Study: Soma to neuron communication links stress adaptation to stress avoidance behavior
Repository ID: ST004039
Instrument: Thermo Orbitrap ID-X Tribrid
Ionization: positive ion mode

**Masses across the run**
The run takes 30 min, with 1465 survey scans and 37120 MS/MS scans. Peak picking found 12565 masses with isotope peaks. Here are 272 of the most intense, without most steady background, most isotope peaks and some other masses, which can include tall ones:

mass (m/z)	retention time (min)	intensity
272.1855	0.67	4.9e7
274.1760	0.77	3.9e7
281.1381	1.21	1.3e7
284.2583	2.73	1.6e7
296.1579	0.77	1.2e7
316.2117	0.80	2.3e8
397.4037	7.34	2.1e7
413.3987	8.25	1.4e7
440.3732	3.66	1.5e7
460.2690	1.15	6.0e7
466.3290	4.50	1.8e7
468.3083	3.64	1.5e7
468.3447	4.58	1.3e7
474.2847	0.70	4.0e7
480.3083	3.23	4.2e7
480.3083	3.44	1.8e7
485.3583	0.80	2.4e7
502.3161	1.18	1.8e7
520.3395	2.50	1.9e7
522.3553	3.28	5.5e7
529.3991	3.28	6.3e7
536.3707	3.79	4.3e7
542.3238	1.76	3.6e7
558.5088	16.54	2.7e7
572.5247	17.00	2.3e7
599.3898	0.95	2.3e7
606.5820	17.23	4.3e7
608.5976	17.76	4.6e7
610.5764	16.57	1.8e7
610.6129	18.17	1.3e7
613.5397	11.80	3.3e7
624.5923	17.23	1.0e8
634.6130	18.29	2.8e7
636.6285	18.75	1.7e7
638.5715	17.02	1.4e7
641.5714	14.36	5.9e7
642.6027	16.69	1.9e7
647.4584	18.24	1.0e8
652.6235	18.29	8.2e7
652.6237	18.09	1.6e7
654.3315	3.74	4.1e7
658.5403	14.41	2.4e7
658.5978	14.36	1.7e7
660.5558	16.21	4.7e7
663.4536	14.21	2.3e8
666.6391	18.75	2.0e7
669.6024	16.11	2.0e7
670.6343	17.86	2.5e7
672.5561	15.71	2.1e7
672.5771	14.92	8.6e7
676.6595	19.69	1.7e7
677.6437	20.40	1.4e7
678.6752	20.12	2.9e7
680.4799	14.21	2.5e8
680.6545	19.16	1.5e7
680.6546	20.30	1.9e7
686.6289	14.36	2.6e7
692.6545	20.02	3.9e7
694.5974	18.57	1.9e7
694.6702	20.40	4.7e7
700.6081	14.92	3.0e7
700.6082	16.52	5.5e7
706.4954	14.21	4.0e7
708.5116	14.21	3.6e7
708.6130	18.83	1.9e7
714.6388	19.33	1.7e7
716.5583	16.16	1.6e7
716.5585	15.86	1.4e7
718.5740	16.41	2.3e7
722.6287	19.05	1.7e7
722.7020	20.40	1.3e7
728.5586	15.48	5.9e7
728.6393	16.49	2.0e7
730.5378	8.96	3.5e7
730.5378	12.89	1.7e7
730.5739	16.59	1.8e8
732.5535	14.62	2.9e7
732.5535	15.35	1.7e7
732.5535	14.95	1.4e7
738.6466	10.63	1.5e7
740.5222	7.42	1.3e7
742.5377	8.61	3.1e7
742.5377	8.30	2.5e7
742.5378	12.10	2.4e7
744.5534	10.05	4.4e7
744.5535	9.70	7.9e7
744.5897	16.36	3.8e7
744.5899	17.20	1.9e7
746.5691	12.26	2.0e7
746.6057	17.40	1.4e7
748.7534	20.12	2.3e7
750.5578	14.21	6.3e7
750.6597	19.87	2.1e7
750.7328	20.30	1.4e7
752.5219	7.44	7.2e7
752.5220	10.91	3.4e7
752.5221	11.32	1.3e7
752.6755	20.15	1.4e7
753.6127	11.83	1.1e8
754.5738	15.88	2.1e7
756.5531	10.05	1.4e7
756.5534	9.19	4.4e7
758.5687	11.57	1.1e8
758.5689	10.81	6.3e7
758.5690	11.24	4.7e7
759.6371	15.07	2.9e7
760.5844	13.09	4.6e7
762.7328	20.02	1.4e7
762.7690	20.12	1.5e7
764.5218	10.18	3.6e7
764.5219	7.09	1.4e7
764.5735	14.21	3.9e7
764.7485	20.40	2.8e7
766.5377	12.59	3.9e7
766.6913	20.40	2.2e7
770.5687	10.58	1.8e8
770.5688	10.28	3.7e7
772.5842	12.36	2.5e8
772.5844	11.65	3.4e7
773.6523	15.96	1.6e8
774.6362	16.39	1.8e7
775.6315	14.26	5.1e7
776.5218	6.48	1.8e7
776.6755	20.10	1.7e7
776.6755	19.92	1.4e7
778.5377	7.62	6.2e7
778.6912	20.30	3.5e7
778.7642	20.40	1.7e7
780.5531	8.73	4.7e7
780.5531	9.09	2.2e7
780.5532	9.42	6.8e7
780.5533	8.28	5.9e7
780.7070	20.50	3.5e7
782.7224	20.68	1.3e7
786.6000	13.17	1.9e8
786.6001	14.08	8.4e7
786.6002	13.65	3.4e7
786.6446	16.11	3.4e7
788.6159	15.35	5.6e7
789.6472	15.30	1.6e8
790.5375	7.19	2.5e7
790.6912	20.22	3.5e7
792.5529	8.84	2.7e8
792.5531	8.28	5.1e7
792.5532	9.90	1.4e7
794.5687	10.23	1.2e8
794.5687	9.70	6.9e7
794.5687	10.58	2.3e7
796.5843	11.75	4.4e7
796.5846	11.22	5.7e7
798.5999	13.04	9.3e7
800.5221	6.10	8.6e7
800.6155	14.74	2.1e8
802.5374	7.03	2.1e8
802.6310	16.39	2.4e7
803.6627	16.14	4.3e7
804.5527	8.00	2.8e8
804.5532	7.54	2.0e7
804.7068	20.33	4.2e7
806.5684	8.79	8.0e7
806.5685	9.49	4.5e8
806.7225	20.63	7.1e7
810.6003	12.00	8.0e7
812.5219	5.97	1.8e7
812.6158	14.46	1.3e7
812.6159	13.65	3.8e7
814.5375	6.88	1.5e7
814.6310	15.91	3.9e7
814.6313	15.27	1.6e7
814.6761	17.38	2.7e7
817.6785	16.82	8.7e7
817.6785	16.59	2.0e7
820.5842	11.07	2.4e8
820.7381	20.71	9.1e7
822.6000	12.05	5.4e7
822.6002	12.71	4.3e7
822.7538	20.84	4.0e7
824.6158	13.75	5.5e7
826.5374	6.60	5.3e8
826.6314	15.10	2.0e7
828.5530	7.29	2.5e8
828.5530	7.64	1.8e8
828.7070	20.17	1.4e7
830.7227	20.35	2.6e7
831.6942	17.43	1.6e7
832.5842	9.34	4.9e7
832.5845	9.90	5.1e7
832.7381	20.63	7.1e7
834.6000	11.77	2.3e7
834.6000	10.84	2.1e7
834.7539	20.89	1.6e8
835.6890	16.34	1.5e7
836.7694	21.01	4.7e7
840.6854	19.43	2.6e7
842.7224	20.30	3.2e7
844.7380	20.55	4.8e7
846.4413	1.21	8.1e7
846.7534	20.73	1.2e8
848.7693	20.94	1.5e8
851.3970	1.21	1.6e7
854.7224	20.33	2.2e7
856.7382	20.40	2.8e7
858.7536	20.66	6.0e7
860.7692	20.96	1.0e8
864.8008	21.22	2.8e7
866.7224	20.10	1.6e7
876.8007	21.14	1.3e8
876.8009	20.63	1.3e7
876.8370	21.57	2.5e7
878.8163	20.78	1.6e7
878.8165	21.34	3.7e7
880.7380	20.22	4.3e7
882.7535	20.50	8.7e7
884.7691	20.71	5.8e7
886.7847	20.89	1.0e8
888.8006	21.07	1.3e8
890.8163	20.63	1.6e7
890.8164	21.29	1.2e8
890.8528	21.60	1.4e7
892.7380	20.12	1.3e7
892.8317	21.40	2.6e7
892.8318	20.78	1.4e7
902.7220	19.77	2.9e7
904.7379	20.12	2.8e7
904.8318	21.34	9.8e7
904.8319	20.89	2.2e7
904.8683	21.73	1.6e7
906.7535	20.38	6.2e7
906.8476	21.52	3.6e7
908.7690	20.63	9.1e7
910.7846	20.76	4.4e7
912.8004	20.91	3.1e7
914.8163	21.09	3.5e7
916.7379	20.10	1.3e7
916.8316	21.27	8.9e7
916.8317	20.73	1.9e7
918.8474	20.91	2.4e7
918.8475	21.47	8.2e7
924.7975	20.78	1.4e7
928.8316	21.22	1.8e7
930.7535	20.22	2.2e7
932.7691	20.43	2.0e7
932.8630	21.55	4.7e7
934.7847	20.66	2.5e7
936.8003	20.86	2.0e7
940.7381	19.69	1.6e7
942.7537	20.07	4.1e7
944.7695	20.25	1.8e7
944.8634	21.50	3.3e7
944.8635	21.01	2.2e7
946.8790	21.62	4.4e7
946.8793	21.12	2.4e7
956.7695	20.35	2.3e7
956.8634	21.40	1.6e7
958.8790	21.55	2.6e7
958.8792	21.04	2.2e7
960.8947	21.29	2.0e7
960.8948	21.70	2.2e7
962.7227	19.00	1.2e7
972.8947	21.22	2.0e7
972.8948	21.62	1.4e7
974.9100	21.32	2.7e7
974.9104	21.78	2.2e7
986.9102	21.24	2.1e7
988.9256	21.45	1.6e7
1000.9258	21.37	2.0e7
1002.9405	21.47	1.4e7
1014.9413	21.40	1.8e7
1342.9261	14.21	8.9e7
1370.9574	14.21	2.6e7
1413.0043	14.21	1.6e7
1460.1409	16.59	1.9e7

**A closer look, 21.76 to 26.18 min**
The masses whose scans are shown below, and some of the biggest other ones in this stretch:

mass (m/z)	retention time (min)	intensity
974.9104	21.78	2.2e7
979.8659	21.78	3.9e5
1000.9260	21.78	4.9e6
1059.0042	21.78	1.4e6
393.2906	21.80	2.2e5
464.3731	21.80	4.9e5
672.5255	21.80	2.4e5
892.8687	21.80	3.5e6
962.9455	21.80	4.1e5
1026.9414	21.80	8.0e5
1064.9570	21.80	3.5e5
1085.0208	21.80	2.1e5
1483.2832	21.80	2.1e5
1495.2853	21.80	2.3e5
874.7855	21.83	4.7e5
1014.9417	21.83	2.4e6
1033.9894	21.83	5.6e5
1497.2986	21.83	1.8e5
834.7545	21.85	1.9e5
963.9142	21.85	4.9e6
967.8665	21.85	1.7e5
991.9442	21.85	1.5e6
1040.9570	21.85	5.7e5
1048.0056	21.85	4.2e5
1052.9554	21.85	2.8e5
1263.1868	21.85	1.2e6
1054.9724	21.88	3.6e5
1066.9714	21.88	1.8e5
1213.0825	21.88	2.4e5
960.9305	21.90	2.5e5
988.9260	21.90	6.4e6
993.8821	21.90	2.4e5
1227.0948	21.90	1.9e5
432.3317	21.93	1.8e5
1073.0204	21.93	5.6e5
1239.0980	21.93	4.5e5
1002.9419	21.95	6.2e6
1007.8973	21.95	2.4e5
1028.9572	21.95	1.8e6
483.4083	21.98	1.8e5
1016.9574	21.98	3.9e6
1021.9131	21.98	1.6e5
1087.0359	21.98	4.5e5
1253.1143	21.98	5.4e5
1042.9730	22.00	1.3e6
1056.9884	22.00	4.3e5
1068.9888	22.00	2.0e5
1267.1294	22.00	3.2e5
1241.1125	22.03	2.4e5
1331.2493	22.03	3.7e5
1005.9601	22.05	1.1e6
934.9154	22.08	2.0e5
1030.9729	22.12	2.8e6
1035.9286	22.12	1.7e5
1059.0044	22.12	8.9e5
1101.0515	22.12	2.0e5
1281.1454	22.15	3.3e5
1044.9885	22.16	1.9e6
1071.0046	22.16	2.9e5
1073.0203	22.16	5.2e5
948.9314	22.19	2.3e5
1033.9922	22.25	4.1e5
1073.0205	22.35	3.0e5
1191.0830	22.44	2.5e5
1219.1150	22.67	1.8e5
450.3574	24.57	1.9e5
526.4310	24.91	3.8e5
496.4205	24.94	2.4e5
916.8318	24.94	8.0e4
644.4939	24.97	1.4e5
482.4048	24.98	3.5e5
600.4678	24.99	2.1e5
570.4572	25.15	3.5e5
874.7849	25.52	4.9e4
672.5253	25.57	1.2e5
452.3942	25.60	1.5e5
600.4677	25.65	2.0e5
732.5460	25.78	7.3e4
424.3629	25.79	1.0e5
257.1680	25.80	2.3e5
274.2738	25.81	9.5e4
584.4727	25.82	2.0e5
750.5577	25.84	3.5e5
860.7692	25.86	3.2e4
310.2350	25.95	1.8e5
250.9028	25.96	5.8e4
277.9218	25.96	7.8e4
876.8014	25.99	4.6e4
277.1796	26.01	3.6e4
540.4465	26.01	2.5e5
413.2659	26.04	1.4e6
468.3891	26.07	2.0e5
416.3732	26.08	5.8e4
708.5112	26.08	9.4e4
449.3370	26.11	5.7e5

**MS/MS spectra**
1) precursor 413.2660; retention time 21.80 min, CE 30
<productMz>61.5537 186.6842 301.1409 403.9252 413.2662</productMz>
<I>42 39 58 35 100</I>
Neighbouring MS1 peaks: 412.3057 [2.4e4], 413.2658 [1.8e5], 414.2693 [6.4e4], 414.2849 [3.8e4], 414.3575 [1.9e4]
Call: Ion formula probably C24H38NaO4+. A better scan would help confirm this.

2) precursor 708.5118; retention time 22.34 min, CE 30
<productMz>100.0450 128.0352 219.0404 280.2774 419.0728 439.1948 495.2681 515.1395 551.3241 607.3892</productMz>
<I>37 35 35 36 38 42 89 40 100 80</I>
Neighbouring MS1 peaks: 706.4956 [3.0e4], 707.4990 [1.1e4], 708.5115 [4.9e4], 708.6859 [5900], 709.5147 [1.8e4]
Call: Ion formula probably C49H67NNaO+. A better scan would help confirm this.

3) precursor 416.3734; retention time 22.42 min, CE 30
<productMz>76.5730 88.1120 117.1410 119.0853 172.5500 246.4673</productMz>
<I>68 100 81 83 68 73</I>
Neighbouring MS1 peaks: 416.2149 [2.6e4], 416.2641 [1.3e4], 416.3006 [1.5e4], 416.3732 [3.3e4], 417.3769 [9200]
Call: Composition C24H50NO4+; not identified further. Some main peaks are unassigned, so the spectrum may be mixed. The spectrum may be mixed.

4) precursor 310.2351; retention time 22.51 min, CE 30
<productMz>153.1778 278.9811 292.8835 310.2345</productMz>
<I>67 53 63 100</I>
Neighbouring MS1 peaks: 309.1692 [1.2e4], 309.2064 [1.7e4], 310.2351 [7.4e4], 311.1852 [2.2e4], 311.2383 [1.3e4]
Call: Composition C16H33NNaO3+; not identified further. Another ion of the same compound would help confirm this. Some main peaks are unassigned, so the spectrum may be mixed.

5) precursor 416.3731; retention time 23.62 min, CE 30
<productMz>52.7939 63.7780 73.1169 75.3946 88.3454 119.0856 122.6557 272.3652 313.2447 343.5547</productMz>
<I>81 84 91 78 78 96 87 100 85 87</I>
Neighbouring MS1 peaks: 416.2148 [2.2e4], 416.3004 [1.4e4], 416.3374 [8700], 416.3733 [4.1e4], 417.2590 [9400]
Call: Ion formula probably C24H50NO4+. Some main peaks are unassigned, so the spectrum may be mixed. The spectrum may be mixed.

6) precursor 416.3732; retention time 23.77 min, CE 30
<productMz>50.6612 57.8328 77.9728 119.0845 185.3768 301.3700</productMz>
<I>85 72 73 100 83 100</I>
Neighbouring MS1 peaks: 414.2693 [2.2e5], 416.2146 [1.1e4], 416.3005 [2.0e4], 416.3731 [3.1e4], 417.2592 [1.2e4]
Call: Ion formula probably C24H50NO4+. Some main peaks are unassigned, so the spectrum may be mixed. The spectrum may be mixed.

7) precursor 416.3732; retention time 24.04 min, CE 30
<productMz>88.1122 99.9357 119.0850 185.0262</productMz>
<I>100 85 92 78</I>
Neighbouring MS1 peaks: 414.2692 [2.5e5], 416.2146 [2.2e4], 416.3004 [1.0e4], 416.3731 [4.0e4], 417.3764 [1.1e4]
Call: Composition C24H50NO4+; not identified further. (p = 0.95).
Peak formulas, by exact mass:
- 88.1122 C5H14N+
- 119.0850 C9H11+

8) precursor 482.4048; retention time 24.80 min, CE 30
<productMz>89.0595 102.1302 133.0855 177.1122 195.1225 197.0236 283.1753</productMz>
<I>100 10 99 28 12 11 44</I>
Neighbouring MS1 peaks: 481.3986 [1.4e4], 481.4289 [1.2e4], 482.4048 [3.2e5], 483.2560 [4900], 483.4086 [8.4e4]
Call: C25H56NO7+; most likely C25H52O7 as [M+NH4]+. No structure assigned. (p = 0.93).
Peak formulas, by exact mass:
- 195.1225 C8H19O5+
- 283.1753 C12H27O7+
Structure candidates for C25H52O7 [M+NH4]+, most likely first:
- CCCCCCCCCCCCCOCCOCCOCCOCCOCCOCCO 0.28
- CCCCCCCCCCCC(C)OCCOCCOCCOCCOCCOCCO (in silico) 0.06
- none of these 0.66

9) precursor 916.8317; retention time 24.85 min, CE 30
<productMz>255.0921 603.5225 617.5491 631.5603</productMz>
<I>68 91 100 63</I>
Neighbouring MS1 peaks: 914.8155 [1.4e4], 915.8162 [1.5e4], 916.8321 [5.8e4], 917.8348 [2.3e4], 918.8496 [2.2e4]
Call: Composition C58H110NO6+; not identified further. (p = 0.99). Class: Glycerolipids.
Peak formulas, by exact mass:
- 603.5225 C38H69NO4+•
- 617.5491 C40H73O4+

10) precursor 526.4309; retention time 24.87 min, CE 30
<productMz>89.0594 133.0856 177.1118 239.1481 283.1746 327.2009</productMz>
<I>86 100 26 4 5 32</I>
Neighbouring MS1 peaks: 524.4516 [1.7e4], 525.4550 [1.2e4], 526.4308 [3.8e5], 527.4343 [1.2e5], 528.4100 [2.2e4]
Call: C27H60NO8+; most likely C27H56O8 as [M+NH4]+. No structure assigned. (p = 0.99). Class: Organooxygen compounds.
Peak formulas, by exact mass:
- 239.1481 C10H23O6+
- 283.1746 C12H27O7+
- 327.2009 C14H31O8+
Structure candidates for C27H56O8 [M+NH4]+, most likely first:
- CCCCCCCCCCCCCOCCOCCOCCOCCOCCOCCOCCO 0.19
- CCCCCCCCCCCC(C)OCCOCCOCCOCCOCCOCCOCCO (in silico) 0.10
- none of these 0.71

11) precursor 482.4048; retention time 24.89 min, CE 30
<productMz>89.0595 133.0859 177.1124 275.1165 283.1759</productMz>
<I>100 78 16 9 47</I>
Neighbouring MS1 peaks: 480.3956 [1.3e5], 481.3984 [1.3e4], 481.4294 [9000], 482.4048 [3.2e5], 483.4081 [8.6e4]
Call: C25H56NO7+; most likely C25H52O7 as [M+NH4]+. No structure assigned. (p = 0.93).
Structure candidates for C25H52O7 [M+NH4]+, most likely first:
- CCCCCCCCCCCCCOCCOCCOCCOCCOCCOCCO 0.28
- CCCCCCCCCCCC(C)OCCOCCOCCOCCOCCOCCO (in silico) 0.06
- none of these 0.66

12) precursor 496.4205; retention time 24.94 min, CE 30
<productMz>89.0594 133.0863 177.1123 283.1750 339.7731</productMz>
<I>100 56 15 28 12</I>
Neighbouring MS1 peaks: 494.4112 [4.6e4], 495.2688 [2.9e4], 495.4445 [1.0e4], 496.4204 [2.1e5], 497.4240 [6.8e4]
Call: C26H58NO7+; most likely C26H54O7 as [M+NH4]+. No structure assigned. (p = 0.91).
Peak formulas, by exact mass:
- 283.1750 C12H27O7+

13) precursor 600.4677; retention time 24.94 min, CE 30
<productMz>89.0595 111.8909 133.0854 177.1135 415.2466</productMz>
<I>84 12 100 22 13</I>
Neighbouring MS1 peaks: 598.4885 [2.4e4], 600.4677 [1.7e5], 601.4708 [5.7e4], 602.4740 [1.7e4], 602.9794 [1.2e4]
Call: Composition C30H66NO10+; not identified further. (p = 1.00). Class: Organooxygen compounds.
Peak formulas, by exact mass:
- 89.0595 C4H9O2+
- 133.0854 C6H13O3+
- 177.1135 C11H15NO+•

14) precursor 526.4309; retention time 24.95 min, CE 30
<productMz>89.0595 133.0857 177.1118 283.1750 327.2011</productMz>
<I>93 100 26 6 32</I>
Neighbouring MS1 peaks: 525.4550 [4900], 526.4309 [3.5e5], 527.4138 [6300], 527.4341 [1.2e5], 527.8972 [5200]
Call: C27H60NO8+; most likely C27H56O8 as [M+NH4]+. No structure assigned. (p = 0.99). Class: Organooxygen compounds.
Peak formulas, by exact mass:
- 283.1750 C12H27O7+
- 327.2011 C14H31O8+
Structure candidates for C27H56O8 [M+NH4]+, most likely first:
- CCCCCCCCCCCCCOCCOCCOCCOCCOCCOCCOCCO 0.19
- CCCCCCCCCCCC(C)OCCOCCOCCOCCOCCOCCOCCO (in silico) 0.10
- none of these 0.71

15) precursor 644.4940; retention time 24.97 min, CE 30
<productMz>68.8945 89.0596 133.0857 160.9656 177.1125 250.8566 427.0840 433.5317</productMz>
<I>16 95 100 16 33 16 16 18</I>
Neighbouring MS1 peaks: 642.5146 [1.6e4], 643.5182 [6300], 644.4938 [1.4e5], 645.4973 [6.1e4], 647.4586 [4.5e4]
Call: C32H70NO11+; most likely C32H66O11 as [M+NH4]+. No structure assigned. (p = 0.95). Class: Organooxygen compounds.
Peak formulas, by exact mass:
- 89.0596 C4H9O2+
- 133.0857 C6H13O3+
- 177.1125 C8H17O4+
Structure candidates for C32H66O11 [M+NH4]+, most likely first:
- CCCCCCCCCCCCOCCOCCOCCOCCOCCOCCOCCOCCOCCOCCO 0.45
- CCCCCCCCCCCCC(O)COCCOCCOCCOCCOCCOCCOCCOCCOCCO 0.03
- none of these 0.52

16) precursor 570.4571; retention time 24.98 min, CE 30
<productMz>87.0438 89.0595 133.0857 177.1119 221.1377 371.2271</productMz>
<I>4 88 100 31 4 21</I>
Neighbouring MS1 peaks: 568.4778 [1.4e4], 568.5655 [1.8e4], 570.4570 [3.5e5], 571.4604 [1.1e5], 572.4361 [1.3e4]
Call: C29H64NO9+; most likely C29H60O9 as [M+NH4]+. No structure assigned. (p = 0.96).
Peak formulas, by exact mass:
- 87.0438 C4H7O2+
- 89.0595 C4H9O2+
- 133.0857 C6H13O3+
- 177.1119 C8H17O4+
- 221.1377 C10H21O5+
- 371.2271 C16H35O9+
Structure candidates for C29H60O9 [M+NH4]+, most likely first:
- CCCCCCCCCCCC(C)OCCOCCOCCOCCOCCOCCOCCOCCO 0.26
- CCCCCCCCCCCCCOCCOCCOCCOCCOCCOCCOCCOCCO 0.14
- CCCCCCCCCCC(CC)OCCOCCOCCOCCOCCOCCOCCOCCO (in silico) 0.04
- CCCCCCC(CCCCCC)OCCOCCOCCOCCOCCOCCOCCOCCO (in silico) 0.03
- none of these 0.53

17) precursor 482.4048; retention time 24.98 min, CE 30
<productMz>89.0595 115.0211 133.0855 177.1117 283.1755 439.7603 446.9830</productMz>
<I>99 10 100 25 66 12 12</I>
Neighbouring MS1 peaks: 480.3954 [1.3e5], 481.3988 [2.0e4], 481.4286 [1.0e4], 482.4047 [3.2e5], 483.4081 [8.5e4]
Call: C25H56NO7+; most likely C25H52O7 as [M+NH4]+. No structure assigned. (p = 0.93). Class: Organooxygen compounds.
Structure candidates for C25H52O7 [M+NH4]+, most likely first:
- CCCCCCCCCCCCCOCCOCCOCCOCCOCCOCCO 0.28
- CCCCCCCCCCCC(C)OCCOCCOCCOCCOCCOCCO (in silico) 0.06
- none of these 0.66

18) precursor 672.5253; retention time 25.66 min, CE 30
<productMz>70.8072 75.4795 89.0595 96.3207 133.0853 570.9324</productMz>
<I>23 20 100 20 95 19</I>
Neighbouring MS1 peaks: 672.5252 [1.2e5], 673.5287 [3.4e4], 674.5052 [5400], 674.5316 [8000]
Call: Tentatively CCCCCCCCCCCCCCOCCOCCOCCOCCOCCOCCOCCOCCOCCOCCO or a related isomer (C34H70O11, [M+NH4]+). (p = 0.51).
Peak formulas, by exact mass:
- 89.0595 C4H9O2+
- 133.0853 C6H13O3+
Structure candidates for C34H70O11 [M+NH4]+, most likely first:
- CCCCCCCCCCCCCCOCCOCCOCCOCCOCCOCCOCCOCCOCCOCCO 0.28
- CCCCCCCOCCOCCOCCOCCOCCOCCOCCOCCOCCOCCOCCCCCCC 0.05
- CCCCCCCCOCCOCCOCCOCCOCCOCCOCCOCCOCCOCCOCCCCCC 0.04
- none of these 0.63

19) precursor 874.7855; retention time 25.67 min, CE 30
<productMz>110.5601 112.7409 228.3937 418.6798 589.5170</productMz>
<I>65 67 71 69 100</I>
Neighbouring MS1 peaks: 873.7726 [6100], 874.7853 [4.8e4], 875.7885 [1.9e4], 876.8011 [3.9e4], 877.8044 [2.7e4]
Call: Composition C55H104NO6+; not identified further. A better scan would help confirm this. Some main peaks are unassigned, so the spectrum may be mixed.

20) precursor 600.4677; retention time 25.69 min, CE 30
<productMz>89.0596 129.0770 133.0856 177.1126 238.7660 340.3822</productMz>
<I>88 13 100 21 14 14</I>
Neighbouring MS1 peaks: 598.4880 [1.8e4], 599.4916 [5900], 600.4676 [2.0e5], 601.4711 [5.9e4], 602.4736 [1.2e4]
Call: Likely Polidocanol, CCCCCCCCCCCCOCCOCCOCCOCCOCCOCCOCCOCCOCCO or a close isomer (C30H62O10, [M+NH4]+). (p = 0.86).
Peak formulas, by exact mass:
- 89.0596 C4H9O2+
- 133.0856 C6H13O3+
- 177.1126 C8H17O4+

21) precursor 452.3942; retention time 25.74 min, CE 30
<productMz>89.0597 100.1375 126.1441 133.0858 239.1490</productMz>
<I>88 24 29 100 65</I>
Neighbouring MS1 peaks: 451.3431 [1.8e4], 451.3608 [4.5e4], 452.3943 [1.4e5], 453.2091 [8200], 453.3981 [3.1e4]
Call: Tentatively CCCCCCCCCCCCCCOCCOCCOCCOCCOCCO or a related isomer (C24H50O6, [M+NH4]+). (p = 0.51).
Peak formulas, by exact mass:
- 239.1490 C10H23O6+
Structure candidates for C24H50O6 [M+NH4]+, most likely first:
- CCCCCCCCCCCCCCOCCOCCOCCOCCOCCO 0.37
- none of these 0.63

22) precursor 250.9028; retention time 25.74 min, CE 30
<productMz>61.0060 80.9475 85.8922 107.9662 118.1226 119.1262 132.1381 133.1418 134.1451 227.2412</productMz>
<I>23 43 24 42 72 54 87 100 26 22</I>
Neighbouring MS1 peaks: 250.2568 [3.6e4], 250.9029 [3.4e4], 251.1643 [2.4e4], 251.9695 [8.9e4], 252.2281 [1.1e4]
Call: Formula: undetermined. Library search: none. The spectrum may be mixed.

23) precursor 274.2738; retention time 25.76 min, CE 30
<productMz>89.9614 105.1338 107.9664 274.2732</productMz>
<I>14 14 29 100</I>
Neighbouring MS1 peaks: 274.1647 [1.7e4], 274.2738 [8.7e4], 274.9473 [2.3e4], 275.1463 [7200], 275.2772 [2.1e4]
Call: Ion formula probably C16H36NO2+.

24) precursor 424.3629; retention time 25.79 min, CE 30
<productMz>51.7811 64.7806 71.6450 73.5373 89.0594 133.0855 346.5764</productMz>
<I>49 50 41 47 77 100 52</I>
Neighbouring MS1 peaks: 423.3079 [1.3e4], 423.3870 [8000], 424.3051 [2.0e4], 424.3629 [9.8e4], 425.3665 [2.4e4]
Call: Composition C22H50NO6+; not identified further. A better scan would help confirm this. Some main peaks are unassigned, so the spectrum may be mixed.

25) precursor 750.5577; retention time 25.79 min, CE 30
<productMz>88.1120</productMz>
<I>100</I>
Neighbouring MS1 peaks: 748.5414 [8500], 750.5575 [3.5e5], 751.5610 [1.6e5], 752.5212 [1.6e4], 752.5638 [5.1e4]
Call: Ion formula probably C36H80NO14+. Another ion of the same compound would help confirm this. (p = 0.58).
Peak formulas, by exact mass:
- 88.1120 C5H14N+

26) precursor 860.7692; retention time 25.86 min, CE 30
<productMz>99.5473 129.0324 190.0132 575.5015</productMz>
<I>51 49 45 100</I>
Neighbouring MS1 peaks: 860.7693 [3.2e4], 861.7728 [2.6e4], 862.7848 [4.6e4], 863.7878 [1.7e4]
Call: C54H102NO6+; most likely C54H98O6 as [M+NH4]+. No structure assigned. (p = 0.82).
Peak formulas, by exact mass:
- 129.0324 C9H5O+
- 575.5015 C37H67O4+

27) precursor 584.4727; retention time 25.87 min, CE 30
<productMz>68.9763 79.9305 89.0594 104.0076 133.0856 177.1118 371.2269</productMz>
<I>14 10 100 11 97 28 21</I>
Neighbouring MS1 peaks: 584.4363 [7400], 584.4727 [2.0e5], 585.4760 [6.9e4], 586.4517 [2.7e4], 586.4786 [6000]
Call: Tentatively CCCCCCCCCCCCCCOCCOCCOCCOCCOCCOCCOCCOCCO or a related isomer (C30H62O9, [M+NH4]+). (p = 0.60).
Peak formulas, by exact mass:
- 89.0594 C4H9O2+
- 133.0856 C6H13O3+
- 177.1118 C8H17O4+
- 371.2269 C16H35O9+

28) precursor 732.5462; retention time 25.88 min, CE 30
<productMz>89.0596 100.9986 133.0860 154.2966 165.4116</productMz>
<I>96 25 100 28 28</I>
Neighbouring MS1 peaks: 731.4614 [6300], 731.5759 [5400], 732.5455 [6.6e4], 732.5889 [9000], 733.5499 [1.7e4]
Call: C36H78NO13+; most likely C36H74O13 as [M+NH4]+. No structure assigned. (p = 0.71).
Peak formulas, by exact mass:
- 89.0596 C4H9O2+
- 133.0860 C6H13O3+
Structure candidates for C36H74O13 [M+NH4]+, most likely first:
- CCCCCCCCCCCCOCCOCCOCCOCCOCCOCCOCCOCCOCCOCCOCCOCCO 0.27
- none of these 0.73

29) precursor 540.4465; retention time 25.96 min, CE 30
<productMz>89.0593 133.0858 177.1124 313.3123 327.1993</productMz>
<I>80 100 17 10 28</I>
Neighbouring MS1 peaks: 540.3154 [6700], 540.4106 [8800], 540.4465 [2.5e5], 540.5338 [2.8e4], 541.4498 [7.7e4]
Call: Tentatively CCCCCCCCCCCCCCOCCOCCOCCOCCOCCOCCOCCO or a related isomer (C28H58O8, [M+NH4]+). (p = 0.60)

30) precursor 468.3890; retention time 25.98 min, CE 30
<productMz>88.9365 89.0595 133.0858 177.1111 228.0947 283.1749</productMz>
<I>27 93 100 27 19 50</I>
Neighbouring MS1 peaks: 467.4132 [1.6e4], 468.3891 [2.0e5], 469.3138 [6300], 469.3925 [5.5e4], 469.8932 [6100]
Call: C24H54NO7+; most likely C24H50O7 as [M+NH4]+. No structure assigned. (p = 0.88).
Peak formulas, by exact mass:
- 283.1749 C12H27O7+
Structure candidates for C24H50O7 [M+NH4]+, most likely first:
- Hexaethylene glycol monododecyl ether, CCCCCCCCCCCCOCCOCCOCCOCCOCCOCCO 0.15
- CCCCCCCCCCC(C)OCCOCCOCCOCCOCCOCCO (in silico) 0.05
- CCCCCCCC(CCCC)OCCOCCOCCOCCOCCOCCO 0.04
- none of these 0.76

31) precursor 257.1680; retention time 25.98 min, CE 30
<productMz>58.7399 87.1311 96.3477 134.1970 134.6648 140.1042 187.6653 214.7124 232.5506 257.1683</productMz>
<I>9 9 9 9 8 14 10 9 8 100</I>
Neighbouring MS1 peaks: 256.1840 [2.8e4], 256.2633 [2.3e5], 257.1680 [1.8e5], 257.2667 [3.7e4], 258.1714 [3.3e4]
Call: Ion formula probably C13H25N2OS+. A better scan would help confirm this.

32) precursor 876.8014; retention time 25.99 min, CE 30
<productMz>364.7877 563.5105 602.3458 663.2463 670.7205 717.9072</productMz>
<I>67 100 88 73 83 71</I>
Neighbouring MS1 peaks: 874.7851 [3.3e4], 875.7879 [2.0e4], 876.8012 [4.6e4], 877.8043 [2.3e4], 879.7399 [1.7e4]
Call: Ion formula probably C55H106NO6+. Some main peaks are unassigned, so the spectrum may be mixed.

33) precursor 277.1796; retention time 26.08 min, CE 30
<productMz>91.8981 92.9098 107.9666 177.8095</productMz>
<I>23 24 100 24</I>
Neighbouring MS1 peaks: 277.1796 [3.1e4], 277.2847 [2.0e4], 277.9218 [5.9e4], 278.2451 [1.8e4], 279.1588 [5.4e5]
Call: Ion formula probably C17H25O3+. Another ion of the same compound would help confirm this. Some main peaks are unassigned, so the spectrum may be mixed. The spectrum may be mixed.

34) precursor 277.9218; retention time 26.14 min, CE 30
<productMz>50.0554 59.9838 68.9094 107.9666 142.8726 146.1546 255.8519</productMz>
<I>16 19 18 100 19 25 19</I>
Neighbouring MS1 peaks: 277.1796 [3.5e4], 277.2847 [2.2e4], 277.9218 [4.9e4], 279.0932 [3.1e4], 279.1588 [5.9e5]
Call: Reads as inorganic or metal-containing ion. (p = 0.65) The spectrum may be mixed.

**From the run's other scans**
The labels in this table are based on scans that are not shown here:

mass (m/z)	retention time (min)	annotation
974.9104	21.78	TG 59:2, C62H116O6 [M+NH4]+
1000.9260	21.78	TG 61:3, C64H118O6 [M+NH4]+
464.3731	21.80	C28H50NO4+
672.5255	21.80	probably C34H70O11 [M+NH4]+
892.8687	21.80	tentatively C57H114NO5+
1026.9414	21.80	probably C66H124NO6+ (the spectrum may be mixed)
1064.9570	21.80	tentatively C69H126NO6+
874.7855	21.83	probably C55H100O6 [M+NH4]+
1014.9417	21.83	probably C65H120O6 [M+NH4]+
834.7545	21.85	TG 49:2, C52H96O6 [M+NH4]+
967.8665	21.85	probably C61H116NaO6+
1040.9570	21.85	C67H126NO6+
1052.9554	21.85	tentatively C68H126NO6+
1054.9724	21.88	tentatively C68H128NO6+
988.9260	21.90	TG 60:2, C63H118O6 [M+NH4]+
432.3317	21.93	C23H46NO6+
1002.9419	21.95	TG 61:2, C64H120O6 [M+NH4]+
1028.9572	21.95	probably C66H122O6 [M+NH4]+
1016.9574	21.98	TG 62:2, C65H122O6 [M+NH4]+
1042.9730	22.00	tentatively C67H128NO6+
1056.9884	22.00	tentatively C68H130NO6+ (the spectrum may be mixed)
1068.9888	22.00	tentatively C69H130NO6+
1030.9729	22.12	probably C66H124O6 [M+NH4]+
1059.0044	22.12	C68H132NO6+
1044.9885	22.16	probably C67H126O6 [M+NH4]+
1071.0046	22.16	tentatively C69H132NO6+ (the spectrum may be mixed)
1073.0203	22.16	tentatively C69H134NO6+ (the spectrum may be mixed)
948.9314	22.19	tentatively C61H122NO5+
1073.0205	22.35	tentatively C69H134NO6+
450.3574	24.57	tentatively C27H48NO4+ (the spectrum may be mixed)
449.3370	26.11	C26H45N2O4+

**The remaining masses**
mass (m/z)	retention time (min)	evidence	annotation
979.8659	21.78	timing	probably [M+Na]+ of the molecule that gives 974.9104 (TG 59:2)
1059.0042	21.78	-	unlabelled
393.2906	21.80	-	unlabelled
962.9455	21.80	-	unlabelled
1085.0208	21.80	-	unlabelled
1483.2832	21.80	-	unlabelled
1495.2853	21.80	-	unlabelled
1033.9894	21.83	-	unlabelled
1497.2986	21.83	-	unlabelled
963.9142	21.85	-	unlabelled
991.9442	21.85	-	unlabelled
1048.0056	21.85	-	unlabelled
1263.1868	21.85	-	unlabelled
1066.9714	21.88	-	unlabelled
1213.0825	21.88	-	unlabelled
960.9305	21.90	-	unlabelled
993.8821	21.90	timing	probably [M+Na]+ of the molecule that gives 988.9260 (TG 60:2)
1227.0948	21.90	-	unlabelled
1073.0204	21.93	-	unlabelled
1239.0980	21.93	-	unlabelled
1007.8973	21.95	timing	probably [M+Na]+ of the molecule that gives 1002.9419 (TG 61:2)
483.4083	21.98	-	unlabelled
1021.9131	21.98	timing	probably [M+Na]+ of the molecule that gives 1016.9574 (TG 62:2)
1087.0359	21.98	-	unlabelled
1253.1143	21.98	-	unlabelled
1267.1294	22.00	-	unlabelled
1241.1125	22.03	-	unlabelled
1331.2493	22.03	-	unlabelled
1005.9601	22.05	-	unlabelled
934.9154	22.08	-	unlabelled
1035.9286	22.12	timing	probably [M+Na]+ of the molecule that gives 1030.9729 (C66H124O6)
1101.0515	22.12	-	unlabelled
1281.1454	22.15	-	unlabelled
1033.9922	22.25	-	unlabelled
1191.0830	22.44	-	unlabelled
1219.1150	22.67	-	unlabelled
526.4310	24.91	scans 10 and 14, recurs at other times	probably C27H56O8 [M+NH4]+ (perhaps background, or a peak's tail)
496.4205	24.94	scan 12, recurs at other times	probably C26H54O7 [M+NH4]+ (perhaps background, or a peak's tail)
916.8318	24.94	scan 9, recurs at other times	C58H110NO6+ (perhaps background, or a peak's tail)
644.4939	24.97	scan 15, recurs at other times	probably C32H66O11 [M+NH4]+ (perhaps background, or a peak's tail)
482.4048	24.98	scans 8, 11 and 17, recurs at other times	probably C25H52O7 [M+NH4]+ (perhaps background, or a peak's tail)
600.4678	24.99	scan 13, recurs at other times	C30H66NO10+ (perhaps background, or a peak's tail)
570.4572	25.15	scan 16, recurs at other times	probably C29H60O9 [M+NH4]+ (perhaps background, or a peak's tail)
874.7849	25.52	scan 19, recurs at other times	probably C55H104NO6+ (the spectrum may be mixed) (perhaps background, or a peak's tail)
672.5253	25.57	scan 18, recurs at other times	tentatively CCCCCCCCCCCCCCOCCOCCOCCOCCOCCOCCOCCOCCOCCOCCO or an isomer, C34H70O11 [M+NH4]+, usually a lab contaminant (perhaps background, or a peak's tail)
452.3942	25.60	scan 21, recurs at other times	tentatively CCCCCCCCCCCCCCOCCOCCOCCOCCOCCO or an isomer, C24H50O6 [M+NH4]+, usually a lab contaminant (perhaps background, or a peak's tail)
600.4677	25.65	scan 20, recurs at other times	likely Polidocanol or an isomer, C30H62O10 [M+NH4]+, usually a lab contaminant (perhaps background, or a peak's tail)
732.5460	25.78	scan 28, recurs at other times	probably C36H74O13 [M+NH4]+ (perhaps background, or a peak's tail)
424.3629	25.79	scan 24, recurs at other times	probably C22H50NO6+ (the spectrum may be mixed) (perhaps background, or a peak's tail)
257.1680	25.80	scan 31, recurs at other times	tentatively C13H25N2OS+ (perhaps background, or a peak's tail)
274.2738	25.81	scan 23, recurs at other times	tentatively C16H36NO2+ (perhaps background, or a peak's tail)
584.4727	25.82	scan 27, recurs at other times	tentatively CCCCCCCCCCCCCCOCCOCCOCCOCCOCCOCCOCCOCCO or an isomer, C30H62O9 [M+NH4]+, usually a lab contaminant (perhaps background, or a peak's tail)
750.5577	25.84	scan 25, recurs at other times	tentatively C36H80NO14+ (perhaps background, or a peak's tail)
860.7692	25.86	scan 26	probably C54H98O6 [M+NH4]+
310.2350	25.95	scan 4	probably C16H33NNaO3+ (the spectrum may be mixed)
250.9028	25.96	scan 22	unlabelled
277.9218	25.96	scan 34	probably an inorganic or metal-containing ion
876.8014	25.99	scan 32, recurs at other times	tentatively C55H106NO6+ (the spectrum may be mixed) (perhaps background, or a peak's tail)
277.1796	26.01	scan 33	tentatively C17H25O3+ (the spectrum may be mixed)
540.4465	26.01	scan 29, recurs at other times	tentatively CCCCCCCCCCCCCCOCCOCCOCCOCCOCCOCCOCCO or an isomer, C28H58O8 [M+NH4]+, usually a lab contaminant (perhaps background, or a peak's tail)
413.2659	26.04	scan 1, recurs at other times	tentatively C24H38NaO4+ (perhaps background, or a peak's tail)
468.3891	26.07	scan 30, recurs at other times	probably C24H50O7 [M+NH4]+ (perhaps background, or a peak's tail)
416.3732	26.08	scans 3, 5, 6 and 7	probably C24H50NO4+ (the spectrum may be mixed)
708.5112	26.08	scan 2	tentatively C49H67NNaO+

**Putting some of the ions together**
- At 21.78 min, 2 masses probably come from one molecule, TG 59:2 (C62H116O6): 974.9104 [M+NH4]+ and 979.8659 [M+Na]+.
- At 21.90 min, 2 masses probably come from one molecule, TG 60:2 (C63H118O6): 988.9260 [M+NH4]+ and 993.8821 [M+Na]+.
- At 21.95 min, 2 masses probably come from one molecule, TG 61:2 (C64H120O6): 1002.9419 [M+NH4]+ and 1007.8973 [M+Na]+.
- At 21.98 min, 2 masses probably come from one molecule, TG 62:2 (C65H122O6): 1016.9574 [M+NH4]+ and 1021.9131 [M+Na]+.
- At 22.12 min, 2 masses probably come from one molecule, C66H124O6: 1030.9729 [M+NH4]+ and 1035.9286 [M+Na]+.